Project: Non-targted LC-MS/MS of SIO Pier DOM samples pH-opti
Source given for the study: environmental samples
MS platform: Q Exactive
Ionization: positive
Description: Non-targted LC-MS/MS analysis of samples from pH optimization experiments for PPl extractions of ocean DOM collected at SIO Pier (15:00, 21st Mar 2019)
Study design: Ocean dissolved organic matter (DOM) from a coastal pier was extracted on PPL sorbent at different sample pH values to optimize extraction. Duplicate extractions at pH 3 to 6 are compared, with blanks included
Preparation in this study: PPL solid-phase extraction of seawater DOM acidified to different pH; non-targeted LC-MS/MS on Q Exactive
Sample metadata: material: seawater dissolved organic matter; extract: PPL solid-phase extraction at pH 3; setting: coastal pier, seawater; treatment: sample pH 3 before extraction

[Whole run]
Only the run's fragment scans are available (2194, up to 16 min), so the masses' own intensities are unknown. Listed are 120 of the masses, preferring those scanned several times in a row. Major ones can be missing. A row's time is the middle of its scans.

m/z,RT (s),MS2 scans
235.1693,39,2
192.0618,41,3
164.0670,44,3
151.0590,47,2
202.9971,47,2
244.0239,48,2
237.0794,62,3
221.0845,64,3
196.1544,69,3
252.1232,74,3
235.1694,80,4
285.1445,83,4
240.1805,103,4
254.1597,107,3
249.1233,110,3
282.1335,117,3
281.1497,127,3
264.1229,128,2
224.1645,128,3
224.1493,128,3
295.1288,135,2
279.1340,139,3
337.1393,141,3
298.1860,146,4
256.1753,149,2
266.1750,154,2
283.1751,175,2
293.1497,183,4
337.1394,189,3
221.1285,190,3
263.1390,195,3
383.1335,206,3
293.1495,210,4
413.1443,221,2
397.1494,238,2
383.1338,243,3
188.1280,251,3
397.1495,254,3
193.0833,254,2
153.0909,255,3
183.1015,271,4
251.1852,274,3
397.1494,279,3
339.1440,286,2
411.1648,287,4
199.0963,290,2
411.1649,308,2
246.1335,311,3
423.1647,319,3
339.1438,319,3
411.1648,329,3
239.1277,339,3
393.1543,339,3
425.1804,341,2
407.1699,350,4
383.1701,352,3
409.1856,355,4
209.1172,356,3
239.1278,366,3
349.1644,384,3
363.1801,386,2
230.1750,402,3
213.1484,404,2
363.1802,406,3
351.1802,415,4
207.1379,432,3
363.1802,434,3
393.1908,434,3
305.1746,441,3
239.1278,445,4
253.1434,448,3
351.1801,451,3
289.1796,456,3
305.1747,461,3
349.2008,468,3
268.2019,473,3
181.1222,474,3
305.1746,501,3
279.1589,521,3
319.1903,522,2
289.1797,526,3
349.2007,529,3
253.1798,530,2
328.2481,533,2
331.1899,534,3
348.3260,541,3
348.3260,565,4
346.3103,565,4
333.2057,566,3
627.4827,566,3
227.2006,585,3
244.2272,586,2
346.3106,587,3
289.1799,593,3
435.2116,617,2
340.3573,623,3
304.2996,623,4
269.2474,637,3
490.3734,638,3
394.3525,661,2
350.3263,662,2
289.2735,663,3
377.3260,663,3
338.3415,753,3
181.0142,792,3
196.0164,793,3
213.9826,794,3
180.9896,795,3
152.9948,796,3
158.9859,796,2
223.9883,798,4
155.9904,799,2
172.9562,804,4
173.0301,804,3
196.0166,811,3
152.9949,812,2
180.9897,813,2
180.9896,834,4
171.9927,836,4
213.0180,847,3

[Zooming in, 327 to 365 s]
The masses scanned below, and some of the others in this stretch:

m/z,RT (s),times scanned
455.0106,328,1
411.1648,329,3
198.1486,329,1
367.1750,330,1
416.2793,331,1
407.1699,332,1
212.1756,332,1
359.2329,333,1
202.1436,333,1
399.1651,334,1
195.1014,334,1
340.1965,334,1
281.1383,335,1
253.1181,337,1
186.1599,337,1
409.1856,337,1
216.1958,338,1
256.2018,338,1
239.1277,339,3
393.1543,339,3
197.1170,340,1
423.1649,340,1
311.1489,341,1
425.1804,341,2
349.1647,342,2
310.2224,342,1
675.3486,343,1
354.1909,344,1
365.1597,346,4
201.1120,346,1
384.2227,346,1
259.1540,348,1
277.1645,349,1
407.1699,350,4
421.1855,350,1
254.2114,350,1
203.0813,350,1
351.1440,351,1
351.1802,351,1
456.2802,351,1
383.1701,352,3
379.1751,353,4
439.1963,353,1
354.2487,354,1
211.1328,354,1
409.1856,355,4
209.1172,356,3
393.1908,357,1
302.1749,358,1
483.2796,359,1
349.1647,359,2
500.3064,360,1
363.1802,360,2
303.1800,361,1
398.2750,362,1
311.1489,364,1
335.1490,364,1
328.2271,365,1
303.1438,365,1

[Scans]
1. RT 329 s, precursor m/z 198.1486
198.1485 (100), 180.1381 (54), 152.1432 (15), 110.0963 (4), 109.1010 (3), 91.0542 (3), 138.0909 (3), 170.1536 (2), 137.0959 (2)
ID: Composition C11H20NO2+; not identified further. Confidence 1.00.
Fragment ions:
91.0542 = C7H7+
109.1010 = C8H13+ loss of C3H7NO2
110.0963 = C7H12N+ loss of C4H8O2
138.0909 = C8H12NO+ loss of C3H8O
152.1432 = C10H18N+ loss of CH2O2
180.1381 = C11H18NO+ loss of H2O
198.1485 = precursor

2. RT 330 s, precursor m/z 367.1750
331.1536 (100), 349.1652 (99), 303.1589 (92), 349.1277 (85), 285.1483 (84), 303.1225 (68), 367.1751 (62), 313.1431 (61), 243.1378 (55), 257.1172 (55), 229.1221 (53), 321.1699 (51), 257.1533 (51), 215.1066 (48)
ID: Ion C19H27O7+, likely [M+H]+ of C19H26O7; structure open. Confidence 0.95.
Fragment ions:
215.1066 = C14H15O2+
229.1221 = C15H17O2+
243.1378 = C16H19O2+
257.1172 = C16H17O3+
257.1533 = C17H21O2+
285.1483 = C18H21O3+
303.1225 = C17H19O5+
303.1589 = C18H23O4+ loss of CH2O2 + H2O
313.1431 = C19H21O4+ loss of 3 H2O
321.1699 = C18H25O5+ loss of CH2O2
331.1536 = C19H23O5+ loss of 2 H2O
349.1652 = C19H25O6+ loss of H2O
367.1751 = precursor

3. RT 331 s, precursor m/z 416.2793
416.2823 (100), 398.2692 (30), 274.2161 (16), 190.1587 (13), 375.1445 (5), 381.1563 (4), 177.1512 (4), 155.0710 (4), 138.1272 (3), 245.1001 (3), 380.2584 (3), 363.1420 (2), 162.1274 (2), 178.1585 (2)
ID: Losses from the precursor: H2O to 398.2692, 2 H2O to 380.2584. Tentative formulas, best first: C25H38NO4+ 0.97. Top candidate: [M+H]+ of C25H37NO4. Assuming C25H38NO4+: peaks explained: 398.2692 C25H36NO3+, 380.2584 C25H34NO2+, 274.2161 C18H28NO+, 190.1587 C13H20N+, 178.1585 C12H20N+, 162.1274 C11H16N+, 155.0710 C8H11O3+, 138.1272 C9H16N+.

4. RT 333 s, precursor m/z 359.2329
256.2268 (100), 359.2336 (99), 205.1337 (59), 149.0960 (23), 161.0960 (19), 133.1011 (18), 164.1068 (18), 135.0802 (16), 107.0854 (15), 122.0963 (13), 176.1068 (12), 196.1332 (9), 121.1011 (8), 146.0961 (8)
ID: Ion C21H31N2O3+, likely [M+H]+ of C21H30N2O3; structure open. Confidence 0.80.
Fragment ions:
107.0854 = C8H11+
121.1011 = C9H13+
122.0963 = C8H12N+
133.1011 = C10H13+
135.0802 = C9H11O+
146.0961 = C10H12N+
149.0960 = C10H13O+
161.0960 = C11H13O+
164.1068 = C10H14NO+
176.1068 = C11H14NO+
196.1332 = C11H18NO2+
205.1337 = C12H17N2O+
359.2336 = precursor

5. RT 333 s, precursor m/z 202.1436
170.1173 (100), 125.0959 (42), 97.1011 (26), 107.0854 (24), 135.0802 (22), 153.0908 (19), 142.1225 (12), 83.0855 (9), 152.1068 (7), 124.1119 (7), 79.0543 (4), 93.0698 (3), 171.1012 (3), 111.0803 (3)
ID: Composition C10H20NO3+; not identified further. Confidence 1.00.
Fragment ions:
79.0543 = C6H7+
83.0855 = C6H11+
97.1011 = C7H13+
107.0854 = C8H11+
124.1119 = C8H14N+ loss of C2H6O3
125.0959 = C8H13O+ loss of C2H7NO2
135.0802 = C9H11O+
142.1225 = C8H16NO+ loss of C2H4O2
152.1068 = C9H14NO+
153.0908 = C9H13O2+
170.1173 = C9H16NO2+ loss of CH4O

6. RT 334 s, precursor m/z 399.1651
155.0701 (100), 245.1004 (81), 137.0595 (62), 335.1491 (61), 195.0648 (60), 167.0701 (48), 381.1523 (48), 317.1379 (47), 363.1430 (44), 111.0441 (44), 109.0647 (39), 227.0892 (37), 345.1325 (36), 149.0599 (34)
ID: Ion C19H27O9+, likely [M+H]+ of C19H26O9; structure open. Confidence 0.83.
Fragment ions:
109.0647 = C7H9O+
111.0441 = C6H7O2+
137.0595 = C8H9O2+
149.0599 = C9H9O2+
155.0701 = C8H11O3+
167.0701 = C9H11O3+
195.0648 = C10H11O4+
317.1379 = C18H21O5+
335.1491 = C18H23O6+ loss of CH2O2 + H2O
345.1325 = C19H21O6+ loss of 3 H2O
363.1430 = C19H23O7+ loss of 2 H2O

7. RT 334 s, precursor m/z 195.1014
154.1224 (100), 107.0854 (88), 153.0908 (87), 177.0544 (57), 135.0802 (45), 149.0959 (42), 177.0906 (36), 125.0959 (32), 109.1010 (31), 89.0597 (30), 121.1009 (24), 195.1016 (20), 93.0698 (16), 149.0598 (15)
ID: Composition C11H15O3+; not identified further. Confidence 1.00.
Fragment ions:
93.0698 = C7H9+
107.0854 = C8H11+ loss of C3H4O3
109.1010 = C8H13+ loss of C3H2O3
121.1009 = C9H13+ loss of C2H2O3
125.0959 = C8H13O+ loss of C3H2O2
135.0802 = C9H11O+ loss of C2H4O2
149.0598 = C9H9O2+ loss of C2H6O
149.0959 = C10H13O+ loss of CH2O2
153.0908 = C9H13O2+ loss of C2H2O
177.0906 = C11H13O2+ loss of H2O
195.1016 = precursor

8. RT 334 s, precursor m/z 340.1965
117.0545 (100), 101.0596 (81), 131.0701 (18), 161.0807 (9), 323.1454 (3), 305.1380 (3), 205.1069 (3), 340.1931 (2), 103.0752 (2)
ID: Ion C14H30NO8+, likely [M+NH4]+ of C14H26O8; structure open. Confidence 0.95.
Candidates for C14H26O8 [M+NH4]+, with the chance of each:
COC(=O)COCCOCCOCCOCCOCC(C)=O (in silico), p=0.13
COC(=O)CCOCCOCCOCCOCCC(=O)OC, p=0.03
O=CCCOCCOCCOCCOCCOCCC(=O)O, p=0.03
not listed, p=0.81
Fragment ions:
101.0596 = C5H9O2+
117.0545 = C5H9O3+
131.0701 = C6H11O3+
161.0807 = C7H13O4+
340.1931 = precursor

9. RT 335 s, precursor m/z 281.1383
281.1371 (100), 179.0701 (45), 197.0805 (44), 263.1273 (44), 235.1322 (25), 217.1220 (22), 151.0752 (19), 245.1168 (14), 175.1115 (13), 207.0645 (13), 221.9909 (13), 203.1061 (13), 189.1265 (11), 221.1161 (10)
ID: Ion C15H21O5+, likely [M+H]+ of C15H20O5; structure open. Confidence 0.89.
Fragment ions:
151.0752 = C9H11O2+
175.1115 = C12H15O+
179.0701 = C10H11O3+
189.1265 = C13H17O+ loss of C2H4O4
197.0805 = C10H13O4+ loss of C5H8O
203.1061 = C13H15O2+ loss of C2H6O3
207.0645 = C11H11O4+ loss of C4H10O
217.1220 = C14H17O2+ loss of CH2O2 + H2O
221.1161 = C13H17O3+ loss of C2H4O2
235.1322 = C14H19O3+ loss of CH2O2
245.1168 = C15H17O3+ loss of 2 H2O
263.1273 = C15H19O4+ loss of H2O
281.1371 = precursor

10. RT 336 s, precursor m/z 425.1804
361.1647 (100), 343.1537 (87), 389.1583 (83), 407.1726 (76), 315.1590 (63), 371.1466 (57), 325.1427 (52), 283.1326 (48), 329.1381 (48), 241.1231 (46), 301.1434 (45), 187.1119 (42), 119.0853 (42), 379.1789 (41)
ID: Ion C21H29O9+, likely [M+H]+ of C21H28O9; structure open. Confidence 0.91.
Fragment ions:
119.0853 = C9H11+
187.1119 = C13H15O+
241.1231 = C16H17O2+
283.1326 = C18H19O3+
301.1434 = C18H21O4+
315.1590 = C19H23O4+
325.1427 = C20H21O4+
329.1381 = C19H21O5+
343.1537 = C20H23O5+
361.1647 = C20H25O6+ loss of CH2O2 + H2O
389.1583 = C21H25O7+ loss of 2 H2O

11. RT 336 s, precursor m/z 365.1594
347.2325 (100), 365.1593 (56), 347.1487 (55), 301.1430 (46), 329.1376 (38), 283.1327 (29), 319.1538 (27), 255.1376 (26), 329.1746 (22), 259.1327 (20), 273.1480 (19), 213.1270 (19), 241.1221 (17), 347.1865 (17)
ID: Ion C19H25O7+, likely [M+H]+ of C19H24O7; structure open. Confidence 0.87.
Fragment ions:
213.1270 = C15H17O+
241.1221 = C16H17O2+
255.1376 = C17H19O2+
259.1327 = C16H19O3+
273.1480 = C17H21O3+ loss of C2H4O4
283.1327 = C18H19O3+
301.1430 = C18H21O4+ loss of CH2O2 + H2O
319.1538 = C18H23O5+ loss of CH2O2
329.1376 = C19H21O5+ loss of 2 H2O
347.1487 = C19H23O6+ loss of H2O
365.1593 = precursor

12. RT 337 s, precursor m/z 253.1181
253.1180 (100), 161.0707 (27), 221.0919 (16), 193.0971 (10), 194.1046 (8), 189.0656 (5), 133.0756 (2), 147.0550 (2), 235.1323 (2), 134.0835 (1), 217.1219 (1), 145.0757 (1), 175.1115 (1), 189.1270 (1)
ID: Ion C12H17N2O4+, likely [M+H]+ of C12H16N2O4; structure open. Confidence 0.99.
Candidates for C12H16N2O4 [M+H]+, with the chance of each:
methyl 3-[5-(3-methoxy-3-oxopropyl)pyrazin-2-yl]propanoate, COC(=O)CCc1cnc(CCC(=O)OC)cn1, p=0.11
not listed, p=0.89
Fragment ions:
133.0756 = C8H9N2+
147.0550 = C8H7N2O+
161.0707 = C9H9N2O+ loss of C3H8O3
189.0656 = C10H9N2O2+
193.0971 = C10H13N2O2+ loss of C2H4O2
194.1046 = C10H14N2O2+•
221.0919 = C11H13N2O3+ loss of CH4O
253.1180 = precursor

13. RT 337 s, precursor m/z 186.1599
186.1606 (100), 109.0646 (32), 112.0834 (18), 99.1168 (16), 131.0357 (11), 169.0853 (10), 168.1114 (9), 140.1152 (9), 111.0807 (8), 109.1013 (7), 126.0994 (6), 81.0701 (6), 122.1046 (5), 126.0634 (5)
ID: Small ions: 111.0807 C7H11O+, 109.1013 C8H13+, 99.1168 C7H15+, 81.0701 C6H9+.

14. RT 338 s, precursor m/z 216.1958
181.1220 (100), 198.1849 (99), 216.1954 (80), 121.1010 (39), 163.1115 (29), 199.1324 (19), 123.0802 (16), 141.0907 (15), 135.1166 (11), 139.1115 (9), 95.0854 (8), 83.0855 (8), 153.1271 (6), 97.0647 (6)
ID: Ion C12H26NO2+, likely [M+H]+ of C12H25NO2; structure open.

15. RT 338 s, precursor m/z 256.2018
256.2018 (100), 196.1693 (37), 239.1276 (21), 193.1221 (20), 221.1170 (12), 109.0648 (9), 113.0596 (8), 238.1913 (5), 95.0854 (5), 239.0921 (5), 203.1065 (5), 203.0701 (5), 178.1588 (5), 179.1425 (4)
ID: Losses from the precursor: H2O to 238.1913. Small ions: 113.0596 C6H9O2+, 109.0648 C7H9O+, 95.0854 C7H11+.

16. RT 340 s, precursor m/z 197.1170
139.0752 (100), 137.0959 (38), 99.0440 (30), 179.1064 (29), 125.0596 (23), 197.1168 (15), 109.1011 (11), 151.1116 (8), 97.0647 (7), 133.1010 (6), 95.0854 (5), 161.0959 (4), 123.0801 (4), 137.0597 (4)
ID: Composition C11H17O3+; not identified further. Confidence 1.00.
Fragment ions:
95.0854 = C7H11+
97.0647 = C6H9O+
99.0440 = C5H7O2+ loss of C6H10O
109.1011 = C8H13+ loss of C3H4O3
123.0801 = C8H11O+ loss of C3H6O2
125.0596 = C7H9O2+ loss of C4H8O
133.1010 = C10H13+ loss of CH2O2 + H2O
137.0959 = C9H13O+ loss of C2H4O2
139.0752 = C8H11O2+ loss of C3H6O
151.1116 = C10H15O+ loss of CH2O2
161.0959 = C11H13O+ loss of 2 H2O
179.1064 = C11H15O2+ loss of H2O
197.1168 = precursor

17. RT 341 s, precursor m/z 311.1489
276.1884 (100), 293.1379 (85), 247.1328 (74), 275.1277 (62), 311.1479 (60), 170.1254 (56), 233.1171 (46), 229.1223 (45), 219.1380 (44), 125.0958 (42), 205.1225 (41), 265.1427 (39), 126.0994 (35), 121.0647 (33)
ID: Ion C16H23O6+, likely [M+H]+ of C16H22O6; structure open. Confidence 0.88.
Fragment ions:
121.0647 = C8H9O+
125.0958 = C8H13O+
205.1225 = C13H17O2+
219.1380 = C14H19O2+ loss of C2H4O4
229.1223 = C15H17O2+
233.1171 = C14H17O3+ loss of C2H6O3
247.1328 = C15H19O3+ loss of CH2O2 + H2O
265.1427 = C15H21O4+ loss of CH2O2
275.1277 = C16H19O4+ loss of 2 H2O
293.1379 = C16H21O5+ loss of H2O
311.1479 = precursor

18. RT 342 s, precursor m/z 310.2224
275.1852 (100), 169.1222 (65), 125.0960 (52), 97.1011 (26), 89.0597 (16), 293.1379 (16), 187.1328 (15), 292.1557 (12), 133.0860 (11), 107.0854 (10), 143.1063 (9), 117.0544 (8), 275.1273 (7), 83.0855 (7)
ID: Ion C14H32NO6+, likely [M+NH4]+ of C14H28O6; structure open. Confidence 0.97. Class: Fatty Acyls.
Candidates for C14H28O6 [M+NH4]+, with the chance of each:
O=C(CCCCCCCO)OCCOCCOCCO (in silico), p=0.10
CCC(O)CCCCC(=O)OCCOCCOCCO (in silico), p=0.03
not listed, p=0.87
Fragment ions:
83.0855 = C6H11+
89.0597 = C4H9O2+
97.1011 = C7H13+
107.0854 = C8H11+
117.0544 = C5H9O3+
125.0960 = C8H13O+
133.0860 = C6H13O3+
143.1063 = C8H15O2+
169.1222 = C10H17O2+
275.1852 = C14H27O5+ loss of H2O + NH3

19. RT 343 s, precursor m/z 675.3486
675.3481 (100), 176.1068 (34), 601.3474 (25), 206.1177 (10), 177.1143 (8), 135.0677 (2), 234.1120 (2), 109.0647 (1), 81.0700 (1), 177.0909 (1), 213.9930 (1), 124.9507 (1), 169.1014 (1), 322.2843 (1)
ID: Losses from the precursor: C2H2O3 to 601.3474. Tentative formulas, best first: C35H51N2O11+ 0.27.

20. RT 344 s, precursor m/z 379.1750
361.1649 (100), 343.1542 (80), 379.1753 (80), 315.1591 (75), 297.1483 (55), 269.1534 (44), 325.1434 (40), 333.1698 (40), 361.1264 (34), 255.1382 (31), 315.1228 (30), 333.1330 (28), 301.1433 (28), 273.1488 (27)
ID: Composition C20H27O7+; not identified further. Confidence 1.00.
Fragment ions:
255.1382 = C17H19O2+
269.1534 = C18H21O2+
273.1488 = C17H21O3+
297.1483 = C19H21O3+
301.1433 = C18H21O4+ loss of C2H6O3
315.1228 = C18H19O5+
315.1591 = C19H23O4+ loss of CH2O2 + H2O
325.1434 = C20H21O4+ loss of 3 H2O
333.1330 = C18H21O6+ loss of C2H6O
333.1698 = C19H25O5+ loss of CH2O2
343.1542 = C20H23O5+ loss of 2 H2O
361.1649 = C20H25O6+ loss of H2O
379.1753 = precursor

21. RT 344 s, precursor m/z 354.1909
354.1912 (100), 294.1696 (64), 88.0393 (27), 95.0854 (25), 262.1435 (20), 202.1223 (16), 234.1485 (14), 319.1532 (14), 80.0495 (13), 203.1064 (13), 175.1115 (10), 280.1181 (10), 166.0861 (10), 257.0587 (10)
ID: Composition C18H28NO6+; not identified further. Confidence 0.99.
Fragment ions:
80.0495 = C5H6N+
88.0393 = C3H6NO2+
95.0854 = C7H11+
166.0861 = C9H12NO2+
175.1115 = C12H15O+
202.1223 = C13H16NO+
203.1064 = C13H15O2+
234.1485 = C14H20NO2+
262.1435 = C15H20NO3+ loss of C3H8O3
280.1181 = C14H18NO5+ loss of C4H10O
294.1696 = C16H24NO4+ loss of C2H4O2
319.1532 = C18H23O5+ loss of H2O + NH3
354.1912 = precursor

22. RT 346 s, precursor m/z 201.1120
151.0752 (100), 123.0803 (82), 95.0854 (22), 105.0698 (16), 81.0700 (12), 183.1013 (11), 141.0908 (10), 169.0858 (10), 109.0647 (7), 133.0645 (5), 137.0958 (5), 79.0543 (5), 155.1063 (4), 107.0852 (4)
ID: Composition C10H17O4+; not identified further. Confidence 1.00.
Fragment ions:
79.0543 = C6H7+
81.0700 = C6H9+
95.0854 = C7H11+
105.0698 = C8H9+
109.0647 = C7H9O+ loss of C3H8O3
123.0803 = C8H11O+ loss of C2H6O3
133.0645 = C9H9O+
137.0958 = C9H13O+ loss of CH2O2 + H2O
141.0908 = C8H13O2+ loss of C2H4O2
151.0752 = C9H11O2+
169.0858 = C9H13O3+ loss of CH4O
183.1013 = C10H15O3+ loss of H2O

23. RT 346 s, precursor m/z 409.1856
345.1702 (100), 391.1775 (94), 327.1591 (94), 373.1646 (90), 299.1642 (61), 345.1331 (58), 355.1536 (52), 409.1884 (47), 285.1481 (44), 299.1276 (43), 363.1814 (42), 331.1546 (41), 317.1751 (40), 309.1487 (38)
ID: Ion C21H29O8+, likely [M+H]+ of C21H28O8; structure open. Confidence 0.92.
Fragment ions:
285.1481 = C18H21O3+
299.1276 = C18H19O4+
299.1642 = C19H23O3+
309.1487 = C20H21O3+
317.1751 = C19H25O4+ loss of C2H4O4
327.1591 = C20H23O4+
331.1546 = C19H23O5+ loss of C2H6O3
345.1331 = C19H21O6+
345.1702 = C20H25O5+ loss of CH2O2 + H2O
355.1536 = C21H23O5+ loss of 3 H2O
373.1646 = C21H25O6+ loss of 2 H2O
409.1884 = precursor

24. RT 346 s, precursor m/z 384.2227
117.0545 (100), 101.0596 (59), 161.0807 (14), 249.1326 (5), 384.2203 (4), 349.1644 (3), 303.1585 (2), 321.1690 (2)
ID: Ion C16H34NO9+, likely [M+NH4]+ of C16H30O9; structure open. Confidence 0.94.
Candidates for C16H30O9 [M+NH4]+, with the chance of each:
CCOC(=O)CCOCCOCCOCCOCCOCC(=O)OC, p=0.10
COC(=O)COCCOCCOCCOCCOCCOCC(C)=O (in silico), p=0.05
not listed, p=0.85
Fragment ions:
101.0596 = C5H9O2+
117.0545 = C5H9O3+
161.0807 = C7H13O4+
249.1326 = C11H21O6+
384.2203 = precursor

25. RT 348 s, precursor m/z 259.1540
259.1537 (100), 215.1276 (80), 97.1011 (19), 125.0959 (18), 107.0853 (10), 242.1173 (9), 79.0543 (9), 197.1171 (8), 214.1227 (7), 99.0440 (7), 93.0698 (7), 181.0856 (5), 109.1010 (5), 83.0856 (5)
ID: Composition C13H23O5+; not identified further. Confidence 0.91.
Fragment ions:
79.0543 = C6H7+
83.0856 = C6H11+
93.0698 = C7H9+
97.1011 = C7H13+
99.0440 = C5H7O2+
107.0853 = C8H11+
109.1010 = C8H13+
125.0959 = C8H13O+
181.0856 = C10H13O3+
197.1171 = C11H17O3+ loss of C2H6O2
215.1276 = C11H19O4+ loss of C2H4O
259.1537 = precursor

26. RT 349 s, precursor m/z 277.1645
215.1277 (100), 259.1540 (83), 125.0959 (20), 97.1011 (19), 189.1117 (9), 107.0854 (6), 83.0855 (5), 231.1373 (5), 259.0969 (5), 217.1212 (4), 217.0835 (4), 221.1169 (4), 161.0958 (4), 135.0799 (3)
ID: Ion C13H25O6+, likely [M+H]+ of C13H24O6; structure open. Confidence 0.98.
Candidates for C13H24O6 [M+H]+, with the chance of each:
bis(2-hydroxyethyl) nonanedioate, O=C(CCCCCCCC(=O)OCCO)OCCO, p=0.48
9-[2-(2-hydroxyethoxy)ethoxy]-9-oxononanoic acid, O=C(O)CCCCCCCC(=O)OCCOCCO, p=0.10
not listed, p=0.42
Fragment ions:
83.0855 = C6H11+
97.1011 = C7H13+
107.0854 = C8H11+
125.0959 = C8H13O+
189.1117 = C9H17O4+ loss of C4H8O2
215.1277 = C11H19O4+ loss of C2H6O2
259.1540 = C13H23O5+ loss of H2O

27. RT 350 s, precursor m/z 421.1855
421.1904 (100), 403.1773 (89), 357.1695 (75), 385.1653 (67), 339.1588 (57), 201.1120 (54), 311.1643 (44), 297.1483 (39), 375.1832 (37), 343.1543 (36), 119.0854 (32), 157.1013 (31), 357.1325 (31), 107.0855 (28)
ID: Losses from the precursor: 2 H2O to 385.1653, CH2O2 + H2O to 357.1695. Small ions: 157.1013 C12H13+, 119.0854 C9H11+, 107.0855 C8H11+.

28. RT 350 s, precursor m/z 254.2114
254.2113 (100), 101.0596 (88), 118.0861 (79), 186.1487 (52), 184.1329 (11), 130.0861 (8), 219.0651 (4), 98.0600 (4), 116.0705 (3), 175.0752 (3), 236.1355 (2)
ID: Composition C15H28NO2+; not identified further. Confidence 1.00.
Fragment ions:
98.0600 = C5H8NO+
101.0596 = C5H9O2+
118.0861 = C5H12NO2+
130.0861 = C6H12NO2+
184.1329 = C10H18NO2+ loss of C5H10
186.1487 = C10H20NO2+ loss of C5H8
254.2113 = precursor

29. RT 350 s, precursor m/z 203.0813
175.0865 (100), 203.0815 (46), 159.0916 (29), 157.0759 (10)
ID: Ion C11H11N2O2+, likely [M+H]+ of C11H10N2O2; structure open. Confidence 0.97.
Candidates for C11H10N2O2 [M+H]+, with the chance of each:
6,7-dimethylquinoxaline-2-carboxylic acid, Cc1cc2ncc(C(=O)O)nc2cc1C, p=0.29
not listed, p=0.71
Fragment ions:
157.0759 = C10H9N2+ loss of CH2O2
159.0916 = C10H11N2+ loss of CO2
175.0865 = C10H11N2O+ loss of CO
203.0815 = precursor

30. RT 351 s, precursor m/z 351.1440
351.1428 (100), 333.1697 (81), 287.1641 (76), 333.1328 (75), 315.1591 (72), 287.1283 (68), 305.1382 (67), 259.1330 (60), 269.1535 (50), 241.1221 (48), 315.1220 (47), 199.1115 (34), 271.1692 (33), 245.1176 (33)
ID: Ion C18H23O7+, likely [M+H]+ of C18H22O7; structure open. Confidence 0.86.
Fragment ions:
199.1115 = C14H15O+
241.1221 = C16H17O2+
245.1176 = C15H17O3+
259.1330 = C16H19O3+ loss of C2H4O4
287.1283 = C17H19O4+ loss of CH2O2 + H2O
305.1382 = C17H21O5+ loss of CH2O2
315.1220 = C18H19O5+ loss of 2 H2O
333.1328 = C18H21O6+ loss of H2O
351.1428 = precursor

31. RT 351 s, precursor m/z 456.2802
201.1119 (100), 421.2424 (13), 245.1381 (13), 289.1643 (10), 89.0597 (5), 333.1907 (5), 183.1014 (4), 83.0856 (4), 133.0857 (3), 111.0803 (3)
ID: Ion C20H42NO10+, likely [M+NH4]+ of C20H38O10; structure open. Confidence 0.99.
Candidates for C20H38O10 [M+NH4]+, with the chance of each:
O=C(O)CCCCCCC(=O)OCCOCCOCCOCCOCCOCCO (in silico), p=0.18
not listed, p=0.82
Fragment ions:
89.0597 = C4H9O2+
183.1014 = C10H15O3+
201.1119 = C10H17O4+
245.1381 = C12H21O5+
421.2424 = C20H37O9+ loss of H2O + NH3

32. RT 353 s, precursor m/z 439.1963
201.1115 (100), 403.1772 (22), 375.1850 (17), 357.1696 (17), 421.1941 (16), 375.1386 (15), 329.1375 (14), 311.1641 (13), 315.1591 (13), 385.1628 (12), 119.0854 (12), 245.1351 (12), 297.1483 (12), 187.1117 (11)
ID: Composition C22H31O9+; not identified further. Another ion of the same compound would help confirm this. Confidence 0.94.
Fragment ions:
119.0854 = C9H11+
187.1117 = C13H15O+
201.1115 = C10H17O4+
297.1483 = C19H21O3+
311.1641 = C20H23O3+
315.1591 = C19H23O4+
329.1375 = C19H21O5+
357.1696 = C21H25O5+

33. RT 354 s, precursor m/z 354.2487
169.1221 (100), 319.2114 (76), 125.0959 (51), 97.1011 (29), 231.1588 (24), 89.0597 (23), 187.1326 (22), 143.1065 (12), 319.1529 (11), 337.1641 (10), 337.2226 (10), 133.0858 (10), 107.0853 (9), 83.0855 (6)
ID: Ion C16H36NO7+, likely [M+NH4]+ of C16H32O7; structure open. Confidence 0.99.
Fragment ions:
83.0855 = C6H11+
89.0597 = C4H9O2+
97.1011 = C7H13+
107.0853 = C8H11+
125.0959 = C8H13O+
133.0858 = C6H13O3+
143.1065 = C8H15O2+
169.1221 = C10H17O2+
187.1326 = C10H19O3+
319.2114 = C16H31O6+ loss of H2O + NH3
337.2226 = C16H33O7+ loss of NH3

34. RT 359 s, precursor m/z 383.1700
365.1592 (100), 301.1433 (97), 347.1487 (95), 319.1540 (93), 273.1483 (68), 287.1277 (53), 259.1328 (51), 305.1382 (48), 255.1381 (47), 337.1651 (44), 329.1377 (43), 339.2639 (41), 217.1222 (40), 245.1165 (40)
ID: Ion C19H27O8+, likely [M+H]+ of C19H26O8; structure open. Confidence 0.95.
Fragment ions:
217.1222 = C14H17O2+
245.1165 = C15H17O3+
255.1381 = C17H19O2+
259.1328 = C16H19O3+
273.1483 = C17H21O3+
287.1277 = C17H19O4+
301.1433 = C18H21O4+
305.1382 = C17H21O5+ loss of C2H6O3
319.1540 = C18H23O5+ loss of CH2O2 + H2O
329.1377 = C19H21O5+ loss of 3 H2O
337.1651 = C18H25O6+ loss of CH2O2
347.1487 = C19H23O6+ loss of 2 H2O
365.1592 = C19H25O7+ loss of H2O

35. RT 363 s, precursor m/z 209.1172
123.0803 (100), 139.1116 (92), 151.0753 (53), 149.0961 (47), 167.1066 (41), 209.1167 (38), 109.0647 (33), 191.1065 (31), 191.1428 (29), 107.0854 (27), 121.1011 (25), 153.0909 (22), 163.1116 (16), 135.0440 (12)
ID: Composition C12H17O3+; not identified further. Confidence 1.00.
Fragment ions:
107.0854 = C8H11+
109.0647 = C7H9O+
121.1011 = C9H13+ loss of C3H4O3
123.0803 = C8H11O+ loss of C4H6O2
135.0440 = C8H7O2+ loss of C4H10O
139.1116 = C9H15O+ loss of C3H2O2
149.0961 = C10H13O+ loss of C2H4O2
151.0753 = C9H11O2+ loss of C3H6O
153.0909 = C9H13O2+ loss of C3H4O
163.1116 = C11H15O+ loss of CH2O2
167.1066 = C10H15O2+ loss of C2H2O
191.1065 = C12H15O2+ loss of H2O
209.1167 = precursor

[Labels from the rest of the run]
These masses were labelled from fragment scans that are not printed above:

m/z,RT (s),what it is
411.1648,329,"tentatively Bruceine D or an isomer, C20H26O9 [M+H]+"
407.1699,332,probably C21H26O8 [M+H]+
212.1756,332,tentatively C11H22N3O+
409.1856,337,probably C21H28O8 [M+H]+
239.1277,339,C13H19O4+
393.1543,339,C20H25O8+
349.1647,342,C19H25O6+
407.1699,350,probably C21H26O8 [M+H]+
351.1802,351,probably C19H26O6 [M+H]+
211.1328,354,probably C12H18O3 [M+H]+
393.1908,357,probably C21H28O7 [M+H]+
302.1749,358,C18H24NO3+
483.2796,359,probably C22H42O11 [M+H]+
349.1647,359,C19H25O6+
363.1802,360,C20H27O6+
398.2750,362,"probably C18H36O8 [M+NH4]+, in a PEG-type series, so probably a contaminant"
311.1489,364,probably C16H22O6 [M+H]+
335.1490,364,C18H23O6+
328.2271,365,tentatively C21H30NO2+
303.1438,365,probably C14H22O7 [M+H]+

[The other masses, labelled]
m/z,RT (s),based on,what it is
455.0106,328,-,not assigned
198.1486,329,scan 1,C11H20NO2+
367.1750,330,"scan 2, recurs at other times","probably C19H26O7 [M+H]+ (perhaps background, or a peak's tail)"
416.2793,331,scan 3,not assigned
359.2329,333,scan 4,probably C21H30N2O3 [M+H]+
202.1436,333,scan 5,C10H20NO3+
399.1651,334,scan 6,probably C19H26O9 [M+H]+
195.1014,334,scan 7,C11H15O3+
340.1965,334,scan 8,probably C14H26O8 [M+NH4]+
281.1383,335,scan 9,probably C15H20O5 [M+H]+
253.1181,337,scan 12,probably C12H16N2O4 [M+H]+
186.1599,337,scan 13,not assigned
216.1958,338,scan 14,probably C12H25NO2 [M+H]+
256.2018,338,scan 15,not assigned
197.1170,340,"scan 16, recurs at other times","C11H17O3+ (perhaps background, or a peak's tail)"
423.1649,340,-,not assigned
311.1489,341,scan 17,probably C16H22O6 [M+H]+
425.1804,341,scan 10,probably C21H28O9 [M+H]+
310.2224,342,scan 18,"probably C14H28O6 [M+NH4]+, in a PEG-type series, so probably a contaminant"
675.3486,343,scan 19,not assigned
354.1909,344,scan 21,C18H28NO6+
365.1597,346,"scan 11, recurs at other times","probably C19H24O7 [M+H]+ (perhaps background, or a peak's tail)"
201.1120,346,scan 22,C10H17O4+
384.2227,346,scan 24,probably C16H30O9 [M+NH4]+
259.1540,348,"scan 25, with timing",probably [M+H-H2O]+ of the molecule that gives 277.1645 (C13H24O6)
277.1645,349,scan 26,probably C13H24O6 [M+H]+
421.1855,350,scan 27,not assigned
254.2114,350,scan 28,C15H28NO2+
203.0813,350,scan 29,probably C11H10N2O2 [M+H]+
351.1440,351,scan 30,probably C18H22O7 [M+H]+
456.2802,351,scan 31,"probably C20H38O10 [M+NH4]+, in a PEG-type series, so probably a contaminant"
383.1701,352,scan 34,probably C19H26O8 [M+H]+
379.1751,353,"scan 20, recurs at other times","C20H27O7+ (perhaps background, or a peak's tail)"
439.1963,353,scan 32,probably C22H31O9+
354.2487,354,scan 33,"probably C16H32O7 [M+NH4]+, in a PEG-type series, so probably a contaminant"
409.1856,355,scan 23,probably C21H28O8 [M+H]+
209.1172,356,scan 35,C12H17O3+
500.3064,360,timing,probably [M+NH4]+ of the molecule that gives 483.2796 (C22H42O11)
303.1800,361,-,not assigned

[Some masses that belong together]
- At 349 s, 2 masses probably come from one molecule, C13H24O6: 277.1645 [M+H]+ and 259.1540 [M+H-H2O]+.
- At 359 s, 2 masses probably come from one molecule, C22H42O11: 483.2796 [M+H]+ and 500.3064 [M+NH4]+.